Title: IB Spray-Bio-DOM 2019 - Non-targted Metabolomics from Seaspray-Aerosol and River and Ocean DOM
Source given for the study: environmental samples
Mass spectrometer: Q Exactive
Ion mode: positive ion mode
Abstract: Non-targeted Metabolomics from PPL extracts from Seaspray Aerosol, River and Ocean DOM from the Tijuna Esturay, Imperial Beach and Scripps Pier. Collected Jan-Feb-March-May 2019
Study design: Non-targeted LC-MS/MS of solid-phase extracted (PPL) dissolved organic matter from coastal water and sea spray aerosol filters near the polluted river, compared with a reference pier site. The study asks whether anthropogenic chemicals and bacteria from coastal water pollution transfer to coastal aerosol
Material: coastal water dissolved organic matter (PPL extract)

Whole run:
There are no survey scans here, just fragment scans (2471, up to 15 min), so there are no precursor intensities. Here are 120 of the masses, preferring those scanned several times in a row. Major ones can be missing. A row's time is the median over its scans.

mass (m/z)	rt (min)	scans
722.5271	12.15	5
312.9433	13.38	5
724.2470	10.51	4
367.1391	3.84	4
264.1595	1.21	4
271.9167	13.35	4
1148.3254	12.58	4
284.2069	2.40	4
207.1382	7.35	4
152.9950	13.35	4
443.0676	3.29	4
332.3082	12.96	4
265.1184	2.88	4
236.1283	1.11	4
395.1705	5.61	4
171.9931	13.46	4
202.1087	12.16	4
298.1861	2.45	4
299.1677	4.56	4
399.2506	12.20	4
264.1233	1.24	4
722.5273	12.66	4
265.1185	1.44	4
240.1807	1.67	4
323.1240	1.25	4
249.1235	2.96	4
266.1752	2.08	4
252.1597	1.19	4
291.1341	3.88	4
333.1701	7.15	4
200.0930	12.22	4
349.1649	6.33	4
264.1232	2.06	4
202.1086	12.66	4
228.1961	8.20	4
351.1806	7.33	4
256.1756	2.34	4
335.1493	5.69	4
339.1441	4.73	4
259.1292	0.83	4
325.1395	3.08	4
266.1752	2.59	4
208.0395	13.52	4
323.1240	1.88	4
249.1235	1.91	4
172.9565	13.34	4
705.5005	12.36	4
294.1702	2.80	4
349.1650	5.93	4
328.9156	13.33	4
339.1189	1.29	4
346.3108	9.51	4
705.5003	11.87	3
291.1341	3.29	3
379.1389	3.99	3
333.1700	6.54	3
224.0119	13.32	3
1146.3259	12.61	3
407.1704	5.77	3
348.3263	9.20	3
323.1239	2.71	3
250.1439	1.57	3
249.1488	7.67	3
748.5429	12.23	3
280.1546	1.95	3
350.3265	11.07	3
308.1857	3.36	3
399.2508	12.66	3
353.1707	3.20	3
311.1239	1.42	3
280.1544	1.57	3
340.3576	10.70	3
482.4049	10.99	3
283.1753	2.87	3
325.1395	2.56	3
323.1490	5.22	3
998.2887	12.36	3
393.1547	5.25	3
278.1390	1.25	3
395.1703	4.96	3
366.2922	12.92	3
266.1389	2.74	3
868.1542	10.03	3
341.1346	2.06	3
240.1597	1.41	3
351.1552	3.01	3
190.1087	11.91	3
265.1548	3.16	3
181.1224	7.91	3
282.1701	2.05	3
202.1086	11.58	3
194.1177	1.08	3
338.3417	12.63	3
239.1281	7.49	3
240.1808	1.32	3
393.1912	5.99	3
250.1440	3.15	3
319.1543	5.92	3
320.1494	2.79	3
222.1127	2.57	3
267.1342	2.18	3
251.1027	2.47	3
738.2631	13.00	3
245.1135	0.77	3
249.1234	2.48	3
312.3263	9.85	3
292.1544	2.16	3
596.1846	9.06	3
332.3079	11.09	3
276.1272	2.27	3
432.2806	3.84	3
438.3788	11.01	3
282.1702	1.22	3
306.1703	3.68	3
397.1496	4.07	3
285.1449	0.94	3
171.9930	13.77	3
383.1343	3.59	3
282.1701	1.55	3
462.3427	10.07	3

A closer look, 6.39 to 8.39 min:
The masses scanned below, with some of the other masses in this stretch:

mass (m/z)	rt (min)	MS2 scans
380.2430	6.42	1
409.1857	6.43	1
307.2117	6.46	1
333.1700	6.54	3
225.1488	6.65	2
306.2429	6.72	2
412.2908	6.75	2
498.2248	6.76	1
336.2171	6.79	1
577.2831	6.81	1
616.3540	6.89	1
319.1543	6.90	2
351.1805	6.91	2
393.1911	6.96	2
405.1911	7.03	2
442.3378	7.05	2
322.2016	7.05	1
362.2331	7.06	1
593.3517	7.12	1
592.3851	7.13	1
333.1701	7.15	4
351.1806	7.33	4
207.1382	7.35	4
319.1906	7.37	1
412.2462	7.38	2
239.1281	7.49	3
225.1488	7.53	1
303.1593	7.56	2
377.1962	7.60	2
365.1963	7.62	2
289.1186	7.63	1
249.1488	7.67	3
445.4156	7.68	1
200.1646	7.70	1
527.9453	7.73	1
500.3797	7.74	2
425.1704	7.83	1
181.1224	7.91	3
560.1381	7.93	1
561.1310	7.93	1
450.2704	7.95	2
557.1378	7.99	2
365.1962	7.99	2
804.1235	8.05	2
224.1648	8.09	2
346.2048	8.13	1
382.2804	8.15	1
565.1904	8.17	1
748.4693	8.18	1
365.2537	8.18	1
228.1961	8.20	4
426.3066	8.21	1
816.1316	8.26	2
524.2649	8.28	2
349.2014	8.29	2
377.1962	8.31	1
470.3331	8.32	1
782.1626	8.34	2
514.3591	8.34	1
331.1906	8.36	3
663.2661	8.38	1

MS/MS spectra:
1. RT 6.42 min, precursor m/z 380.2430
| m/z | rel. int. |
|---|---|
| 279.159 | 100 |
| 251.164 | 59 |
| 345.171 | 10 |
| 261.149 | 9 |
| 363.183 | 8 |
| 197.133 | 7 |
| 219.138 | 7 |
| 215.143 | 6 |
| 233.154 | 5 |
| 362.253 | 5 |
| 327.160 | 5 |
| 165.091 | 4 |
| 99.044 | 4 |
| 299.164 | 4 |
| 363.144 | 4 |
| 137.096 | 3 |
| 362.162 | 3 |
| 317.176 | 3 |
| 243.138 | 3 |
Ion formula probably C21H34NO5+. The call may need more than this one scan.
Annotated peaks:
- m/z 99.044 C5H7O2+
- m/z 165.091 C10H13O2+
- m/z 197.133 C15H17+
- m/z 215.143 C15H19O+
- m/z 219.138 C14H19O2+
- m/z 233.154 C15H21O2+
- m/z 251.164 C15H23O3+
- m/z 261.149 C16H21O3+
- m/z 279.159 C16H23O4+

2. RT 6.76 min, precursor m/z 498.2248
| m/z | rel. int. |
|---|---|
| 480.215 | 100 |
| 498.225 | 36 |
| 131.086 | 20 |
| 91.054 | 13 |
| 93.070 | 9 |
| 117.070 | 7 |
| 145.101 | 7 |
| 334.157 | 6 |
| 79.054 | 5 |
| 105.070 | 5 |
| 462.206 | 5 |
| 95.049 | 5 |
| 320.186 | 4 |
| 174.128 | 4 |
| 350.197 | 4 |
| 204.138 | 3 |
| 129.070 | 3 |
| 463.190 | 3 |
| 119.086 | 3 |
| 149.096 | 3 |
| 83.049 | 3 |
Candidate ion formulas, none certain: C24H37NO8P+ 0.73; C29H33NNaO5+ 0.11. If right, neutral C24H36NO8P, [M+H]+. If C24H37NO8P+: fragments: 480.215 C24H35NO7P+, 462.206 C24H33NO6P+, 334.157 C18H25NO3P+, 320.186 C18H26NO4+, 145.101 C11H13+, 131.086 C10H11+, 117.070 C9H9+, 105.070 C8H9+, 95.049 C6H7O+, 93.070 C7H9+, 91.054 C7H7+, 79.054 C6H7+. Precursor loses H2O to 480.215.

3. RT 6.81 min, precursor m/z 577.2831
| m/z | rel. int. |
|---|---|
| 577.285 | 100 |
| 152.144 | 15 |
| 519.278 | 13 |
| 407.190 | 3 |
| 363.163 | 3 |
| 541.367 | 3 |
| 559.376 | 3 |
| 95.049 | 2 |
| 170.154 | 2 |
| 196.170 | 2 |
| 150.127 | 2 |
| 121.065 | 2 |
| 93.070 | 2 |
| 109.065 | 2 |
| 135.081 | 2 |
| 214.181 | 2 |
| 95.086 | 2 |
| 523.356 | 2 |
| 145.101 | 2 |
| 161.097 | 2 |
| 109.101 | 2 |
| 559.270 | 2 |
Likely formula C25H46O13 ([M+Na]+, ion C25H46NaO13+). This scan alone may not settle the call.
Annotated peaks:
- m/z 93.070 C7H9+
- m/z 95.049 C6H7O+
- m/z 95.086 C7H11+
- m/z 109.065 C7H9O+
- m/z 109.101 C8H13+
- m/z 121.065 C8H9O+
- m/z 135.081 C9H11O+
- m/z 145.101 C11H13+
- m/z 161.097 C11H13O+
- m/z 363.163 C14H28NaO9+
- m/z 407.190 C16H32NaO10+
- m/z 519.278 C23H44NaO11+ (loss of C2H2O2)
- m/z 577.285 C25H46NaO13+ precursor

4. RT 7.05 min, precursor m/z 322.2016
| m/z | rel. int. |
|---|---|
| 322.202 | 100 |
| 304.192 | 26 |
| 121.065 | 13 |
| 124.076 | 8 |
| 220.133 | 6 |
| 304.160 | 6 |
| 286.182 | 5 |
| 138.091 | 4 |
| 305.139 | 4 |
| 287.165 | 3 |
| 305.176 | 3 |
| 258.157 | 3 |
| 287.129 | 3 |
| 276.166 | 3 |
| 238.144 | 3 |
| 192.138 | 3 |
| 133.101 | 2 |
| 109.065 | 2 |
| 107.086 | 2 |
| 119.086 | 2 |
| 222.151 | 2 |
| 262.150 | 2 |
Composition C18H28NO4+; not identified further.

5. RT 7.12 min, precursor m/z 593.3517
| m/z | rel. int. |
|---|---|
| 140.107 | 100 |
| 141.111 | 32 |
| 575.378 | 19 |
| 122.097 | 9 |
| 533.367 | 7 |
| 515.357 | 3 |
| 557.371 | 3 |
Composition C27H54NaO12+; not identified further. Another ion of the same compound would help confirm this.

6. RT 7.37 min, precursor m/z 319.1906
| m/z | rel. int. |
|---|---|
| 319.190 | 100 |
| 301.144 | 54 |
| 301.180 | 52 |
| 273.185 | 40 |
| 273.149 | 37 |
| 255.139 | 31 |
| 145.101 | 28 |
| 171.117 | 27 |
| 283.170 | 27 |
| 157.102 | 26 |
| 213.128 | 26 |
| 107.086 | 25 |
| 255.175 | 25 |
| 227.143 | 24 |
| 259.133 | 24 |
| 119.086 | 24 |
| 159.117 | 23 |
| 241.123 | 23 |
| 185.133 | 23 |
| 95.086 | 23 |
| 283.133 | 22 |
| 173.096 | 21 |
Composition C19H27O4+; not identified further.
Annotated peaks:
- m/z 95.086 C7H11+
- m/z 107.086 C8H11+
- m/z 119.086 C9H11+
- m/z 145.101 C11H13+
- m/z 157.102 C12H13+
- m/z 159.117 C12H15+
- m/z 171.117 C13H15+
- m/z 173.096 C12H13O+
- m/z 185.133 C14H17+
- m/z 213.128 C15H17O+
- m/z 227.143 C16H19O+ (loss of C3H8O3)
- m/z 241.123 C16H17O2+
- m/z 255.139 C17H19O2+
- m/z 255.175 C18H23O+ (loss of CH2O2 + H2O)
- m/z 259.133 C16H19O3+ (loss of C3H8O)
- m/z 273.149 C17H21O3+ (loss of C2H6O)
- m/z 273.185 C18H25O2+ (loss of CH2O2)
- m/z 283.170 C19H23O2+ (loss of 2 H2O)
- m/z 301.180 C19H25O3+ (loss of H2O)
- m/z 319.190 C19H27O4+ precursor

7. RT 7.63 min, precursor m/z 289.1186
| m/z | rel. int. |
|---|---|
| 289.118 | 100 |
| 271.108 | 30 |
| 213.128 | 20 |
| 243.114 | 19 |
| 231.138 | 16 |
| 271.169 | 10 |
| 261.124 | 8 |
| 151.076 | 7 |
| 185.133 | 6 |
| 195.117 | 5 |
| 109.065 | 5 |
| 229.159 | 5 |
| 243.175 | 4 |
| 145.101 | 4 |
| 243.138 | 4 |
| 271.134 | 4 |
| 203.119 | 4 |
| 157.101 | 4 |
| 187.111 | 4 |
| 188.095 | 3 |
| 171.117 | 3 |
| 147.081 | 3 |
Likely formula C15H16N2O4 ([M+H]+, ion C15H17N2O4+).

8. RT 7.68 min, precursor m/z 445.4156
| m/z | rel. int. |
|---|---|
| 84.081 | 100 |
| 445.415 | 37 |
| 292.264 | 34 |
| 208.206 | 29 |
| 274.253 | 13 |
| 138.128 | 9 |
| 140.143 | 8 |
Likely formula C29H52N2O ([M+H]+, ion C29H53N2O+).
Structure candidates for C29H52N2O [M+H]+, most likely first:
- CC(C)=CCNCCCCN(CC=C(C)C)CC1C(C)=CCC2C(C)(C)C(O)CCC12C 0.13
- something else 0.87
Annotated peaks:
- m/z 84.081 C5H10N+
- m/z 138.128 C9H16N+
- m/z 140.143 C9H18N+
- m/z 208.206 C14H26N+
- m/z 274.253 C19H32N+
- m/z 292.264 C19H34NO+
- m/z 445.415 C29H53N2O+ precursor

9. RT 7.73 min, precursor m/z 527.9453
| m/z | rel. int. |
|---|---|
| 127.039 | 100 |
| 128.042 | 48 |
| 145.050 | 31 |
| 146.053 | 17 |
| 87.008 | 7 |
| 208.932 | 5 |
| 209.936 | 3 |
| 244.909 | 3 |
Small ions: 145.050 C6H9O4+, 127.039 C6H7O3+, 87.008 C3H3O3+.

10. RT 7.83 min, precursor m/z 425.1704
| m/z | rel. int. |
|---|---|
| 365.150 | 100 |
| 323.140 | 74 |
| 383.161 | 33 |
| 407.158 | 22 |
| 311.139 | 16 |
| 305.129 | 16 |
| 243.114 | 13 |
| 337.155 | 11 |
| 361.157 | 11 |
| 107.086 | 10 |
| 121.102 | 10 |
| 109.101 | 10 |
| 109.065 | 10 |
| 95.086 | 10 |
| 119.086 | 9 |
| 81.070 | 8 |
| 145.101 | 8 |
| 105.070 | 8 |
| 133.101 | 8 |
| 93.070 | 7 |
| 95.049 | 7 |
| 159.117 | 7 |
Likely formula C23H24N2O6 ([M+H]+, ion C23H25N2O6+).
Annotated peaks:
- m/z 81.070 C6H9+
- m/z 93.070 C7H9+
- m/z 95.049 C6H7O+
- m/z 95.086 C7H11+
- m/z 105.070 C8H9+
- m/z 107.086 C8H11+
- m/z 109.065 C7H9O+
- m/z 109.101 C8H13+
- m/z 119.086 C9H11+
- m/z 121.102 C9H13+
- m/z 133.101 C10H13+
- m/z 145.101 C11H13+
- m/z 159.117 C12H15+
- m/z 305.129 C19H17N2O2+
- m/z 311.139 C18H19N2O3+
- m/z 323.140 C19H19N2O3+
- m/z 337.155 C20H21N2O3+ (loss of C3H4O3)
- m/z 365.150 C21H21N2O4+ (loss of C2H4O2)
- m/z 383.161 C21H23N2O5+ (loss of C2H2O)

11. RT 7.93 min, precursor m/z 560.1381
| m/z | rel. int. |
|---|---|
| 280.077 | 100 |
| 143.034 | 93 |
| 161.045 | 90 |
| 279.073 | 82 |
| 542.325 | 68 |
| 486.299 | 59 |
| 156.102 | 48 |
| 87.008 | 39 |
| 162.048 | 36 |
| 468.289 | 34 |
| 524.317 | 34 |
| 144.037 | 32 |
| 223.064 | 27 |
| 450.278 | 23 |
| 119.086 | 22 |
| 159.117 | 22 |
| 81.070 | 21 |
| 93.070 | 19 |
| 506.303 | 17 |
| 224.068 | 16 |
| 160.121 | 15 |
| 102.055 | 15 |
Small ions: 161.045 C6H9O5+, 159.117 C12H15+, 156.102 C8H14NO2+, 143.034 C6H7O4+, 119.086 C9H11+, 102.055 C4H8NO2+, 93.070 C7H9+, 87.008 C3H3O3+, 81.070 C6H9+.

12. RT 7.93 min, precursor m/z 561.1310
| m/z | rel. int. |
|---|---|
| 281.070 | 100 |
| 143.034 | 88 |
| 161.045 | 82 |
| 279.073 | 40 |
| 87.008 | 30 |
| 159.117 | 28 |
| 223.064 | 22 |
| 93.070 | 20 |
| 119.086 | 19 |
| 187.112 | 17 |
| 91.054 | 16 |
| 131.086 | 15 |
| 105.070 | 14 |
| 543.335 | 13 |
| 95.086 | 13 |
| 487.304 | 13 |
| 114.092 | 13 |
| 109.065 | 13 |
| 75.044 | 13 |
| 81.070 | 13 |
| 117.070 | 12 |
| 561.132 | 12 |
Possibly a dimer of the ion at 281.070. Candidate ion formulas, none certain: C20H25N4O15+ 0.18. Small ions: 161.045 C6H9O5+, 159.117 C12H15+, 143.034 C6H7O4+, 131.086 C10H11+, 119.086 C9H11+, 117.070 C9H9+, 114.092 C6H12NO+, 109.065 C7H9O+, 105.070 C8H9+, 95.086 C7H11+, 93.070 C7H9+, 91.054 C7H7+, 87.008 C3H3O3+, 81.070 C6H9+, 75.044 C3H7O2+. Often a marker: 91.054 (benzyl or tropylium); isomers are possible.

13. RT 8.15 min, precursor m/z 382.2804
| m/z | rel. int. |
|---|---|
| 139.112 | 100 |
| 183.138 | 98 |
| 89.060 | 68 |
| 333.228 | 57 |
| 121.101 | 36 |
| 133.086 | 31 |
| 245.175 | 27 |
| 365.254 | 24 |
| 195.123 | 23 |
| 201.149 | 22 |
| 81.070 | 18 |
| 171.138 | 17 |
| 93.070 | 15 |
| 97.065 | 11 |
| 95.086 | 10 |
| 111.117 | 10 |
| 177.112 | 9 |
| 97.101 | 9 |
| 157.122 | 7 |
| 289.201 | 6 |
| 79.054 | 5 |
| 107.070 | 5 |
Likely formula C18H36O7 ([M+NH4]+, ion C18H40NO7+).
Annotated peaks:
- m/z 79.054 C6H7+
- m/z 81.070 C6H9+
- m/z 89.060 C4H9O2+
- m/z 93.070 C7H9+
- m/z 95.086 C7H11+
- m/z 97.065 C6H9O+
- m/z 97.101 C7H13+
- m/z 107.070 C4H11O3+
- m/z 111.117 C8H15+
- m/z 121.101 C9H13+
- m/z 133.086 C6H13O3+
- m/z 139.112 C9H15O+
- m/z 157.122 C9H17O2+
- m/z 171.138 C10H19O2+
- m/z 177.112 C8H17O4+
- m/z 183.138 C11H19O2+
- m/z 195.123 C8H19O5+
- m/z 201.149 C11H21O3+
- m/z 289.201 C15H29O5+
- m/z 333.228 C17H33O6+
- m/z 365.254 C18H37O7+ (loss of NH3)

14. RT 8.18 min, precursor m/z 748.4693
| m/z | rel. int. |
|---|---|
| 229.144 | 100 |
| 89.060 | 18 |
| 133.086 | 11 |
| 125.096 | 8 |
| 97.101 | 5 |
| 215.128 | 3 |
Likely formula C34H66O16 ([M+NH4]+, ion C34H70NO16+).
Structure candidates for C34H66O16 [M+NH4]+, most likely first:
- COC(=O)CCCCCCCC(=O)OCCOCCOCCOCCOCCOCCOCCOCCOCCOCCOCCOCCO (in silico) 0.09
- O=C(O)CCCCCCCCC(=O)OCCOCCOCCOCCOCCOCCOCCOCCOCCOCCOCCOCCO (in silico) 0.03
- something else 0.88
Annotated peaks:
- m/z 89.060 C4H9O2+
- m/z 97.101 C7H13+
- m/z 125.096 C8H13O+
- m/z 133.086 C6H13O3+
- m/z 229.144 C12H21O4+

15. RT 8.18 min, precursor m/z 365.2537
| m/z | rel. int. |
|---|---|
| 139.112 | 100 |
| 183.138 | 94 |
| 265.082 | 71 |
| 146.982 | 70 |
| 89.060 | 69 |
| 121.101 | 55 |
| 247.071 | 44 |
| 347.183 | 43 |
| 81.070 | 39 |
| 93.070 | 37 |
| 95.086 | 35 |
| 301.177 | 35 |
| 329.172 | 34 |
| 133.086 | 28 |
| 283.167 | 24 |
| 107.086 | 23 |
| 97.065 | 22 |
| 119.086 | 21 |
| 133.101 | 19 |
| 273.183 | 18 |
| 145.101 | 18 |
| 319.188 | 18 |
Appears at about the same time as scan 13, and together they fit one molecule, C18H36O7, as [M+NH4]+ there and [M+H]+ here. That would make the ion C18H37O7+.
Annotated peaks:
- m/z 81.070 C6H9+
- m/z 89.060 C4H9O2+
- m/z 93.070 C7H9+
- m/z 95.086 C7H11+
- m/z 97.065 C6H9O+
- m/z 107.086 C8H11+
- m/z 119.086 C9H11+
- m/z 121.101 C9H13+
- m/z 133.086 C6H13O3+
- m/z 133.101 C10H13+
- m/z 139.112 C9H15O+
- m/z 145.101 C11H13+
- m/z 183.138 C11H19O2+

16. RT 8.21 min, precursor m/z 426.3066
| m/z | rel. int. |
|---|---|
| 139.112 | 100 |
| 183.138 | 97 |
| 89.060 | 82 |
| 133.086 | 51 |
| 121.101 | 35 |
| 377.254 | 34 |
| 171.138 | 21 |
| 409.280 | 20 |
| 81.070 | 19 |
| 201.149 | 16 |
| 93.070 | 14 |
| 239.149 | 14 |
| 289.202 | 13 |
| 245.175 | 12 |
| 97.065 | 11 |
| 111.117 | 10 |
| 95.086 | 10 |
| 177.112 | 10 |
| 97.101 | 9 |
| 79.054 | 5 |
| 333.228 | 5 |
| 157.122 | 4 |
Likely formula C20H40O8 ([M+NH4]+, ion C20H44NO8+).
Structure candidates for C20H40O8 [M+NH4]+, most likely first:
- COC(=O)CCCCCCCCOCCOCCOCCOCCOCCO (in silico) 0.13
- something else 0.87
Annotated peaks:
- m/z 79.054 C6H7+
- m/z 81.070 C6H9+
- m/z 89.060 C4H9O2+
- m/z 93.070 C7H9+
- m/z 95.086 C7H11+
- m/z 97.065 C6H9O+
- m/z 97.101 C7H13+
- m/z 111.117 C8H15+
- m/z 121.101 C9H13+
- m/z 133.086 C6H13O3+
- m/z 139.112 C9H15O+
- m/z 157.122 C9H17O2+
- m/z 171.138 C10H19O2+
- m/z 177.112 C8H17O4+
- m/z 183.138 C11H19O2+
- m/z 201.149 C11H21O3+
- m/z 239.149 C10H23O6+
- m/z 333.228 C17H33O6+
- m/z 377.254 C19H37O7+
- m/z 409.280 C20H41O8+ (loss of NH3)

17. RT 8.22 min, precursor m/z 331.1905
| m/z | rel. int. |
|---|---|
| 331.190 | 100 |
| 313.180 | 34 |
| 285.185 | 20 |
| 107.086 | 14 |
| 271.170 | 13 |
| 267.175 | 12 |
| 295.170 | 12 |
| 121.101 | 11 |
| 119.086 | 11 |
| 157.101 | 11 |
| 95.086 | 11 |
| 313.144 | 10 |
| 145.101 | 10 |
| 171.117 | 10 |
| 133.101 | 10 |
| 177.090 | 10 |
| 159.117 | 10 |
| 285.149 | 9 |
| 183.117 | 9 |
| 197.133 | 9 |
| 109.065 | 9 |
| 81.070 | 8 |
Composition C20H27O4+; not identified further.
Annotated peaks:
- m/z 81.070 C6H9+
- m/z 95.086 C7H11+
- m/z 107.086 C8H11+
- m/z 109.065 C7H9O+
- m/z 119.086 C9H11+
- m/z 121.101 C9H13+
- m/z 133.101 C10H13+
- m/z 145.101 C11H13+
- m/z 157.101 C12H13+
- m/z 159.117 C12H15+
- m/z 171.117 C13H15+
- m/z 183.117 C14H15+
- m/z 197.133 C15H17+
- m/z 267.175 C19H23O+ (loss of CH2O2 + H2O)
- m/z 271.170 C18H23O2+ (loss of C2H4O2)
- m/z 285.149 C18H21O3+ (loss of C2H6O)
- m/z 285.185 C19H25O2+ (loss of CH2O2)
- m/z 295.170 C20H23O2+ (loss of 2 H2O)
- m/z 313.180 C20H25O3+ (loss of H2O)
- m/z 331.190 C20H27O4+ precursor

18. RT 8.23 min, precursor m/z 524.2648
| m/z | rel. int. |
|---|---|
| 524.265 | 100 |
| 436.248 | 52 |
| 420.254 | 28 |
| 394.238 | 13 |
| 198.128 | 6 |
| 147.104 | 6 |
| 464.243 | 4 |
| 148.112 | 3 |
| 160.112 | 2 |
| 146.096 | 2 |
Ion formula probably C30H38NO7+.
Annotated peaks:
- m/z 147.104 C10H13N+•
- m/z 148.112 C10H14N+
- m/z 160.112 C11H14N+
- m/z 198.128 C14H16N+
- m/z 394.238 C25H32NO3+
- m/z 420.254 C27H34NO3+
- m/z 436.248 C27H34NO4+ (loss of C3H4O3)
- m/z 464.243 C28H34NO5+ (loss of C2H4O2)
- m/z 524.265 C30H38NO7+ precursor

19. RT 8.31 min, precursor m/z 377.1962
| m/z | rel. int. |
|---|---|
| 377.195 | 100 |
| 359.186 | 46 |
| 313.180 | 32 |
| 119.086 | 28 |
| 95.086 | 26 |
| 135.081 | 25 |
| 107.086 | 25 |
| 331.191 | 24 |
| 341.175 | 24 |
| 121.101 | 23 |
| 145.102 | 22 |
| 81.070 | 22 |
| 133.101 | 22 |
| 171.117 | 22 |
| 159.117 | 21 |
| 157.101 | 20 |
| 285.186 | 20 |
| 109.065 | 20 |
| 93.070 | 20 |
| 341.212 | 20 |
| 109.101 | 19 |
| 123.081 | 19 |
Composition C21H29O6+; not identified further.
Annotated peaks:
- m/z 81.070 C6H9+
- m/z 93.070 C7H9+
- m/z 95.086 C7H11+
- m/z 107.086 C8H11+
- m/z 109.065 C7H9O+
- m/z 109.101 C8H13+
- m/z 119.086 C9H11+
- m/z 121.101 C9H13+
- m/z 123.081 C8H11O+
- m/z 133.101 C10H13+
- m/z 135.081 C9H11O+
- m/z 145.102 C11H13+
- m/z 157.101 C12H13+
- m/z 159.117 C12H15+
- m/z 171.117 C13H15+
- m/z 285.186 C19H25O2+ (loss of C2H4O4)
- m/z 313.180 C20H25O3+ (loss of CH2O2 + H2O)
- m/z 331.191 C20H27O4+ (loss of CH2O2)
- m/z 341.175 C21H25O4+ (loss of 2 H2O)
- m/z 359.186 C21H27O5+ (loss of H2O)
- m/z 377.195 C21H29O6+ precursor

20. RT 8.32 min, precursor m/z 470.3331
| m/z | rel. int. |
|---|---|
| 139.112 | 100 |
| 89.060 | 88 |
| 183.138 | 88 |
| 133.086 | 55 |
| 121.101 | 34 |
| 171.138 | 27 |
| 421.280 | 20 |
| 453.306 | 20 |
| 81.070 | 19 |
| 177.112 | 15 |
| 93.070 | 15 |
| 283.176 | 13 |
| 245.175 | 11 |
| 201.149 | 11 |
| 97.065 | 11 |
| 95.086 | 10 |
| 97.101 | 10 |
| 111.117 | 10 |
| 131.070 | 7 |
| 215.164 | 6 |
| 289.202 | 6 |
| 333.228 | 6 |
Likely formula C22H44O9 ([M+NH4]+, ion C22H48NO9+). Class: Fatty Acyls.
Annotated peaks:
- m/z 81.070 C6H9+
- m/z 89.060 C4H9O2+
- m/z 93.070 C7H9+
- m/z 95.086 C7H11+
- m/z 97.065 C6H9O+
- m/z 97.101 C7H13+
- m/z 111.117 C8H15+
- m/z 121.101 C9H13+
- m/z 131.070 C6H11O3+
- m/z 133.086 C6H13O3+
- m/z 139.112 C9H15O+
- m/z 171.138 C10H19O2+
- m/z 177.112 C8H17O4+
- m/z 183.138 C11H19O2+
- m/z 201.149 C11H21O3+
- m/z 215.164 C12H23O3+
- m/z 245.175 C13H25O4+
- m/z 283.176 C12H27O7+
- m/z 421.280 C21H41O8+
- m/z 453.306 C22H45O9+ (loss of NH3)

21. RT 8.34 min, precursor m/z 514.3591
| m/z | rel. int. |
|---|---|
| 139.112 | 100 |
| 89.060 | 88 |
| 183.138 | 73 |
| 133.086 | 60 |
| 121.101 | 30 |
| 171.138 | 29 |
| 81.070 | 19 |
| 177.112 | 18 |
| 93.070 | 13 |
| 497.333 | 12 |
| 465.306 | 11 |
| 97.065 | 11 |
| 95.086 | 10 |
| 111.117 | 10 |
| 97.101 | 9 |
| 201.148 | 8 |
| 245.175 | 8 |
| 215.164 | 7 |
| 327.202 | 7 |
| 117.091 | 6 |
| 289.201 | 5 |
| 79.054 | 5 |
Likely formula C24H48O10 ([M+NH4]+, ion C24H52NO10+).
Structure candidates for C24H48O10 [M+NH4]+, most likely first:
- COC(=O)CCCCCCCCOCCOCCOCCOCCOCCOCCOCCO (in silico) 0.10
- something else 0.90
Annotated peaks:
- m/z 79.054 C6H7+
- m/z 81.070 C6H9+
- m/z 89.060 C4H9O2+
- m/z 93.070 C7H9+
- m/z 95.086 C7H11+
- m/z 97.065 C6H9O+
- m/z 97.101 C7H13+
- m/z 111.117 C8H15+
- m/z 117.091 C6H13O2+
- m/z 121.101 C9H13+
- m/z 133.086 C6H13O3+
- m/z 139.112 C9H15O+
- m/z 171.138 C10H19O2+
- m/z 177.112 C8H17O4+
- m/z 183.138 C11H19O2+
- m/z 201.148 C11H21O3+
- m/z 215.164 C12H23O3+
- m/z 245.175 C13H25O4+
- m/z 327.202 C14H31O8+
- m/z 465.306 C23H45O9+
- m/z 497.333 C24H49O10+ (loss of NH3)

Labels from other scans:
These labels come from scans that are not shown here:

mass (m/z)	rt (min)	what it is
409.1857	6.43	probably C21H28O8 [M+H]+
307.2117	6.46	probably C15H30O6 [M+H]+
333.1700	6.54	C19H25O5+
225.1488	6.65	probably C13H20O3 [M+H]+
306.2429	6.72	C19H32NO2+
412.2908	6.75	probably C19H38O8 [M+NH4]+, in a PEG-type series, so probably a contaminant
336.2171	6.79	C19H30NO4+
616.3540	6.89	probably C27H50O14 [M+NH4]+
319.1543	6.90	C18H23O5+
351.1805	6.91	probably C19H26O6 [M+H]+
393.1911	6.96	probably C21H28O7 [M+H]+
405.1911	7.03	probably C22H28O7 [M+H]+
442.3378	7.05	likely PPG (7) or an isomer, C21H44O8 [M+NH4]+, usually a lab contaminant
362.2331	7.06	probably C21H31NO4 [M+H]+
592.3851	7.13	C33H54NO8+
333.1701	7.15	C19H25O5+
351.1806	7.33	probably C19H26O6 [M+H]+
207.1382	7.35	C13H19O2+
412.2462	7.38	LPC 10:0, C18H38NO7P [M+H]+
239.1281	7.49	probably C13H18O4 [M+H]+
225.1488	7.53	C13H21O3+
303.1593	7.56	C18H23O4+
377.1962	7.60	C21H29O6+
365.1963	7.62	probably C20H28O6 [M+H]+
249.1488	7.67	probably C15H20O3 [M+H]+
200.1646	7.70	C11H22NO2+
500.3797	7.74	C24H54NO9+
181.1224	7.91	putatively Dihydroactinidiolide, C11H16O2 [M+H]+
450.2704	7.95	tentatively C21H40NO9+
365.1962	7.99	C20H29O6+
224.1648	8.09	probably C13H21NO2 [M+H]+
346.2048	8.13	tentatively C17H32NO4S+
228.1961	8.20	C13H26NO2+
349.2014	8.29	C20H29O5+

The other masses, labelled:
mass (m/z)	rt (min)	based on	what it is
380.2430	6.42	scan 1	tentatively C21H34NO5+
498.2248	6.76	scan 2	not assigned
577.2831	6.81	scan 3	probably C25H46O13 [M+Na]+
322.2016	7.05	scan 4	probably C18H28NO4+
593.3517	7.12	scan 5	probably C27H54NaO12+
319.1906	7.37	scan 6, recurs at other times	C19H27O4+ (perhaps background, or a peak's tail)
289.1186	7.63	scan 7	probably C15H16N2O4 [M+H]+
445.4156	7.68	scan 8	probably C29H52N2O [M+H]+
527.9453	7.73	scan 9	not assigned
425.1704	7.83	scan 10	probably C23H24N2O6 [M+H]+
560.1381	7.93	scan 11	not assigned
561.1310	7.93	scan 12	not assigned
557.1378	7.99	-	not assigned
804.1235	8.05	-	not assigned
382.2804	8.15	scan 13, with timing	probably [M+NH4]+ of the molecule that gives 365.2537 (C18H36O7)
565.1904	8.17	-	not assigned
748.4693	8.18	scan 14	probably C34H66O16 [M+NH4]+
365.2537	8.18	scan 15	probably C18H36O7 [M+H]+
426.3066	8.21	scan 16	probably C20H40O8 [M+NH4]+, in a PEG-type series, so probably a contaminant
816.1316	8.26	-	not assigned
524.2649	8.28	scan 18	tentatively C30H38NO7+
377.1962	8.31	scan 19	C21H29O6+
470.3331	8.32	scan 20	probably C22H44O9 [M+NH4]+, in a PEG-type series, so probably a contaminant
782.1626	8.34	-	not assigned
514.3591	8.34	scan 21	probably C24H48O10 [M+NH4]+, in a PEG-type series, so probably a contaminant
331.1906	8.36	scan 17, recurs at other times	C20H27O4+ (perhaps background, or a peak's tail)
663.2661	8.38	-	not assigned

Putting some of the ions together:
- At 8.18 min, 2 masses probably come from one molecule, C18H36O7: 365.2537 [M+H]+ and 382.2804 [M+NH4]+.